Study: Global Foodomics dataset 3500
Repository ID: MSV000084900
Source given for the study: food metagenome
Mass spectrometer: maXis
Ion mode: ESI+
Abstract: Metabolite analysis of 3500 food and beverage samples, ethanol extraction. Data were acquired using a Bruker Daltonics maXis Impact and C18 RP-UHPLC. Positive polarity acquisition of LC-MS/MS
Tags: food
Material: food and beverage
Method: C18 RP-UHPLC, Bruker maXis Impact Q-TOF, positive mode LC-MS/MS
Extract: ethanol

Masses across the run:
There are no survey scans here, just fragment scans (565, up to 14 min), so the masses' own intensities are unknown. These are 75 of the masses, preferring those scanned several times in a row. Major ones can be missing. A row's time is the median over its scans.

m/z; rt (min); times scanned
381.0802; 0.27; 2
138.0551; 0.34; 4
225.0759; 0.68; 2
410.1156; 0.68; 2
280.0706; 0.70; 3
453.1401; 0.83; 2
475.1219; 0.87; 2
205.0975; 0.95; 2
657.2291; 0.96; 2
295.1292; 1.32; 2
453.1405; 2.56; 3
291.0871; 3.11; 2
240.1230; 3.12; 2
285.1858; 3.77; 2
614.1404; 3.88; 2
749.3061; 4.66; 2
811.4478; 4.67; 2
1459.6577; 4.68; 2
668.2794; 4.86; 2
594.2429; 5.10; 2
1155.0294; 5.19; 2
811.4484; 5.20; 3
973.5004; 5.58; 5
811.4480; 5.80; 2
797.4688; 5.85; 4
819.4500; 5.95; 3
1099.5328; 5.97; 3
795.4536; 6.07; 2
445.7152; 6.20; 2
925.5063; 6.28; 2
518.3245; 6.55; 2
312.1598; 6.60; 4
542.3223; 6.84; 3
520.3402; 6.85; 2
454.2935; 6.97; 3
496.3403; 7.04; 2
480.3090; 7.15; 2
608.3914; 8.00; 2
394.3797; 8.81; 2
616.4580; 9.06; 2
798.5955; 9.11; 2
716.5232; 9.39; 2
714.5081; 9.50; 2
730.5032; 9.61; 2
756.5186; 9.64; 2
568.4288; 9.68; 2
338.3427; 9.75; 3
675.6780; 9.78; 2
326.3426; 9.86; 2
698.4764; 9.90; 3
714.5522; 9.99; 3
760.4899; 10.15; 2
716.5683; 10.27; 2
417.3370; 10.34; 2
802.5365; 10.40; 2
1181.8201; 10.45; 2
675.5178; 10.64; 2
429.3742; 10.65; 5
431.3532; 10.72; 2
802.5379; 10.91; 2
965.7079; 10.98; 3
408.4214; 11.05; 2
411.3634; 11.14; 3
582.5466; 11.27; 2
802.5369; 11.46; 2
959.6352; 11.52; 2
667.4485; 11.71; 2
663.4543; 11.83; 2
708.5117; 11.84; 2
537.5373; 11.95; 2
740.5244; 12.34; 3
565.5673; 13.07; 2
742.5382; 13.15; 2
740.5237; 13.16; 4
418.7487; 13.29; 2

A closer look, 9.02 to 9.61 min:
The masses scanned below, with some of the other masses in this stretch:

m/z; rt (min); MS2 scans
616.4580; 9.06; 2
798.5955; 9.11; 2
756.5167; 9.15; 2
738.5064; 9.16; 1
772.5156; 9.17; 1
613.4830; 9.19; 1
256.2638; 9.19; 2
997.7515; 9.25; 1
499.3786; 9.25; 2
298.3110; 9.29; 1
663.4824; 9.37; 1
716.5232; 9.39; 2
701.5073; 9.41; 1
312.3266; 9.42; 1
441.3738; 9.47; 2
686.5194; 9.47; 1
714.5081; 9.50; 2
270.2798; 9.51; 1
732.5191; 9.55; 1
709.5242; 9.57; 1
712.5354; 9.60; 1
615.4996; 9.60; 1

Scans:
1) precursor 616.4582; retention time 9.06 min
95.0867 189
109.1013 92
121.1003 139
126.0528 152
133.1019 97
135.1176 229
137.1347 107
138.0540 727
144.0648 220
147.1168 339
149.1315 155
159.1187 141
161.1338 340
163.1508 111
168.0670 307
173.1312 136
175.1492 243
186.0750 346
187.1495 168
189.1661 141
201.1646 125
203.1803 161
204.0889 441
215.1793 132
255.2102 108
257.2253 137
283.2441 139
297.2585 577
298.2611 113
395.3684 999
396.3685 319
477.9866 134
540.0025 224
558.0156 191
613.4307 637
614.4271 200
Ion formula probably C37H62NO6+. This scan alone may not settle the call.

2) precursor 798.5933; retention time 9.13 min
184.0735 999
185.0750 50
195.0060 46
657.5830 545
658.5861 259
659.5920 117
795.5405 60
Ion formula probably C45H83NO8P+.

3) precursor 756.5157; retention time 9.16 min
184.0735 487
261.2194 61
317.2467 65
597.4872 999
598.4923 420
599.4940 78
A weak lead: PE 36:4;O, C41H74NO9P, [M+H]+.
Annotated peaks: m/z 317.2467 C21H33O2+ | m/z 184.0735 C5H15NO4P+

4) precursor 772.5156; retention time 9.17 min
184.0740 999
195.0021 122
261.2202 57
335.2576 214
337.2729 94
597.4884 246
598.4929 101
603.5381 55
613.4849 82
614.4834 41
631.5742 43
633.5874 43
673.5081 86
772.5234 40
Probably PS 35:3, C41H74NO10P, as [M+H]+. This scan alone may not settle the call.
Annotated peaks: m/z 613.4849 C39H65O5+ | m/z 337.2729 C21H37O3+ | m/z 335.2576 C21H35O3+ | m/z 184.0740 C5H15NO4P+

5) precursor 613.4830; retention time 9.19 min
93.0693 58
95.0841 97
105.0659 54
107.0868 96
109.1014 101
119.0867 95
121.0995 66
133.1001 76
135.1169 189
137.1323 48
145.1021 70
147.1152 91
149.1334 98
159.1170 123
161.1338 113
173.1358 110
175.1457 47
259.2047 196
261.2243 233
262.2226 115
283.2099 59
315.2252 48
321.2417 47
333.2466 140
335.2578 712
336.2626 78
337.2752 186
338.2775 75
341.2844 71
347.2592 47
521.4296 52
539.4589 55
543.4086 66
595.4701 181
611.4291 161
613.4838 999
Ion formula C39H65O5+; adduct and structure open. This scan alone may not settle the call.

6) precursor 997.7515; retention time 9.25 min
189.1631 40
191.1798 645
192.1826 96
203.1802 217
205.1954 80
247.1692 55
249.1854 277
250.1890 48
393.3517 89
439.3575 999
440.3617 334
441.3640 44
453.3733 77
Likely formula C32H50O4 ([2M+H]+, ion C64H101O8+). This ion alone may not settle the call.
Annotated peaks: m/z 453.3733 C31H49O2+ | m/z 439.3575 C30H47O2+ | m/z 393.3517 C29H45+ | m/z 249.1854 C16H25O2+ | m/z 247.1692 C16H23O2+ | m/z 205.1954 C15H25+ | m/z 203.1802 C15H23+ | m/z 191.1798 C14H23+ | m/z 189.1631 C14H21+

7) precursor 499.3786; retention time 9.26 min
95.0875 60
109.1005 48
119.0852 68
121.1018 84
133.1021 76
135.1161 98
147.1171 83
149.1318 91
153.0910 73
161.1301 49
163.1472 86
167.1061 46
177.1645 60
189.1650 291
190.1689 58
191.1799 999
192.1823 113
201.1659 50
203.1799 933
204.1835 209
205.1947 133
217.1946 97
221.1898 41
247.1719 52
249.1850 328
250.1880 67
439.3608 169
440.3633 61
Elutes with scan 6, and together they fit one molecule, C32H50O4, as [2M+H]+ there and [M+H]+ here. The ion is then C32H51O4+.
Annotated peaks: m/z 249.1850 C16H25O2+ | m/z 221.1898 C15H25O+ | m/z 217.1946 C16H25+ | m/z 205.1947 C15H25+ | m/z 203.1799 C15H23+ | m/z 191.1799 C14H23+ | m/z 177.1645 C13H21+ | m/z 167.1061 C10H15O2+ | m/z 153.0910 C9H13O2+ | m/z 149.1318 C11H17+ | m/z 147.1171 C11H15+ | m/z 135.1161 C10H15+ | m/z 133.1021 C10H13+ | m/z 121.1018 C9H13+ | m/z 119.0852 C9H11+ | m/z 109.1005 C8H13+

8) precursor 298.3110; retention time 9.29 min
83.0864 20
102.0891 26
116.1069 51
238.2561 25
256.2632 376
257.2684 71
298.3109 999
Likely formula C19H39NO ([M+H]+, ion C19H40NO+).
Annotated peaks: m/z 298.3109 C19H40NO+ (precursor) | m/z 256.2632 C16H34NO+ | m/z 116.1069 C6H14NO+ | m/z 83.0864 C6H11+

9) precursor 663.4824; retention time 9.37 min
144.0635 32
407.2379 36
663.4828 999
Ion formula C37H68NaO8+; adduct and structure open. This scan alone may not settle the call.

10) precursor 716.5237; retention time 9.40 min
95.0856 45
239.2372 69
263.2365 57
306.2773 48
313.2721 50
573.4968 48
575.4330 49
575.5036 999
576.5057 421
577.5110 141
Level 3: PE 34:2 | C39H74NO8P | [M+H]+.
Annotated peaks: m/z 575.5036 C37H67O4+ | m/z 263.2365 C18H31O+ | m/z 239.2372 C16H31O+ | m/z 95.0856 C7H11+

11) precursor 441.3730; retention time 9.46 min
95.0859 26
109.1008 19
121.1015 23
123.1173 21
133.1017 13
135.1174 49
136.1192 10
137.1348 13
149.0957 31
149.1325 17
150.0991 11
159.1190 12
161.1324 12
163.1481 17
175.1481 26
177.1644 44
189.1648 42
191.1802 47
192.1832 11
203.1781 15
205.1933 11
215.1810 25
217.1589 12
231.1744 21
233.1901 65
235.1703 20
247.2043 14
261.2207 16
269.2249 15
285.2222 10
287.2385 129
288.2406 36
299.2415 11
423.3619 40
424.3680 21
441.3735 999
[M+H]+ of C30H48O2, probably 11-oxo-alpha-amyrin, CC1CCC2(C)CCC3(C)C(=CC(=O)C4C5(C)CCC(O)C(C)(C)C5CCC43C)C2C1C. Class: Prenol lipids.
Annotated peaks: m/z 441.3735 C30H49O2+ (precursor) | m/z 423.3619 C30H47O+ | m/z 285.2222 C20H29O+ | m/z 261.2207 C18H29O+ | m/z 235.1703 C15H23O2+ | m/z 233.1901 C16H25O+ | m/z 231.1744 C16H23O+ | m/z 217.1589 C15H21O+ | m/z 191.1802 C14H23+ | m/z 189.1648 C14H21+ | m/z 177.1644 C13H21+ | m/z 175.1481 C13H19+ | m/z 163.1481 C12H19+ | m/z 161.1324 C12H17+ | m/z 149.1325 C11H17+ | m/z 149.0957 C10H13O+ | m/z 135.1174 C10H15+ | m/z 133.1017 C10H13+ | m/z 123.1173 C9H15+ | m/z 121.1015 C9H13+ | m/z 109.1008 C8H13+ | m/z 95.0859 C7H11+
Structure candidates for C30H48O2 [M+H]+, most likely first: 11-oxo-alpha-amyrin, CC1CCC2(C)CCC3(C)C(=CC(=O)C4C5(C)CCC(O)C(C)(C)C5CCC43C)C2C1C (72%) | 11-oxo-beta-amyrin, CC1(C)CCC2(C)CCC3(C)C(=CC(=O)C4C5(C)CCC(O)C(C)(C)C5CCC43C)C2C1 (16%) | none of these (12%)

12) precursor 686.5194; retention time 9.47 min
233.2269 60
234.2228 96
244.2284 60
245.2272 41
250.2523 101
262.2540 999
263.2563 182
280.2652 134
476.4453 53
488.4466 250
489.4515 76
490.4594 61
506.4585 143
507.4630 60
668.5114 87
A weak lead: HexCer 32:2;O3, C38H71NO9, [M+H]+.
Annotated peaks: m/z 668.5114 C38H70NO8+ | m/z 506.4585 C32H60NO3+ | m/z 488.4466 C32H58NO2+ | m/z 476.4453 C31H58NO2+ | m/z 262.2540 C18H32N+ | m/z 250.2523 C17H32N+ | m/z 245.2272 C18H29+ | m/z 244.2284 C14H30NO2+ | m/z 234.2228 C16H28N+ | m/z 233.2269 C17H29+

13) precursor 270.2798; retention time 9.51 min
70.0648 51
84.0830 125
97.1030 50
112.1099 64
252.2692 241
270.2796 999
Likely formula C17H35NO ([M+H]+, ion C17H36NO+).
Annotated peaks: m/z 270.2796 C17H36NO+ (precursor) | m/z 252.2692 C17H34N+ | m/z 70.0648 C4H8N+
Structure candidates for C17H35NO [M+H]+, most likely first: 1-aminoheptadec-3-en-2-ol, CCCCCCCCCCCCCC=CC(O)CN (12%) | none of these (88%)

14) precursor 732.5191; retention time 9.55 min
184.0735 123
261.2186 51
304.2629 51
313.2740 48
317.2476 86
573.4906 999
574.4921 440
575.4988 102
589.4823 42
Ion formula probably C39H75NO9P+.
Annotated peaks: m/z 589.4823 C37H65O5+ | m/z 573.4906 C37H65O4+ | m/z 317.2476 C21H33O2+ | m/z 313.2740 C19H37O3+ | m/z 304.2629 C20H34NO+ | m/z 184.0735 C5H15NO4P+

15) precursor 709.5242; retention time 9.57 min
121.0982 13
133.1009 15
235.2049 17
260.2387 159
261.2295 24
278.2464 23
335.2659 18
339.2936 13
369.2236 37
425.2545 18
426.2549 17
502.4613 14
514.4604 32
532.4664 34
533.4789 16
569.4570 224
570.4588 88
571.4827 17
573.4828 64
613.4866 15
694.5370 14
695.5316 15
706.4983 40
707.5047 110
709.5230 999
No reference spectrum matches. No formula scored well. Low-mass fragments fit 133.1009 C10H13+.

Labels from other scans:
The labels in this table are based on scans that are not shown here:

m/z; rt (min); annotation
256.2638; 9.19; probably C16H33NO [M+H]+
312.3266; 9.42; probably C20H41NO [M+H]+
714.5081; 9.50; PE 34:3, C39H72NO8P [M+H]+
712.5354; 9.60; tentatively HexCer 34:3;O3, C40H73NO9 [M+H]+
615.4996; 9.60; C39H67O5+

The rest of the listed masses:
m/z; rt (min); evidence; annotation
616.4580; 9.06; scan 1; tentatively C37H62NO6+
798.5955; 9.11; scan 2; perhaps an isotope peak of C45H83NO8P+
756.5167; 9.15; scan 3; tentatively PE 36:4;O, C41H74NO9P [M+H]+
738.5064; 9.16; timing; probably [M+H-H2O]+ of the molecule that gives 756.5167 (tentatively PE 36:4;O)
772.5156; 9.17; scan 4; likely PS 35:3, C41H74NO10P [M+H]+
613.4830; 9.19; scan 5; probably C39H65O5+
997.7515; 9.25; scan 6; probably C32H50O4 [2M+H]+
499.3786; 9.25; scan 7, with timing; probably [M+H]+ of the molecule that gives 997.7515 (C32H50O4)
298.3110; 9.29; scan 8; probably C19H39NO [M+H]+
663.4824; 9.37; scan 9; probably C37H68NaO8+
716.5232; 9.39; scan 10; PE 34:2, C39H74NO8P [M+H]+
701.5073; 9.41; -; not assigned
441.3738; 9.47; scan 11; likely 11-oxo-alpha-amyrin, C30H48O2 [M+H]+
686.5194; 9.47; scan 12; tentatively HexCer 32:2;O3, C38H71NO9 [M+H]+
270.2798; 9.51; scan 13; probably C17H35NO [M+H]+
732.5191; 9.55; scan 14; tentatively C39H75NO9P+
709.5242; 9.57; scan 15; not assigned

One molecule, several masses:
- At 9.15 min, 2 masses probably come from one molecule, tentatively PE 36:4;O (C41H74NO9P): 756.5167 [M+H]+ and 738.5064 [M+H-H2O]+.
- At 9.25 min, 2 masses probably come from one molecule, C32H50O4: 997.7515 [2M+H]+ and 499.3786 [M+H]+.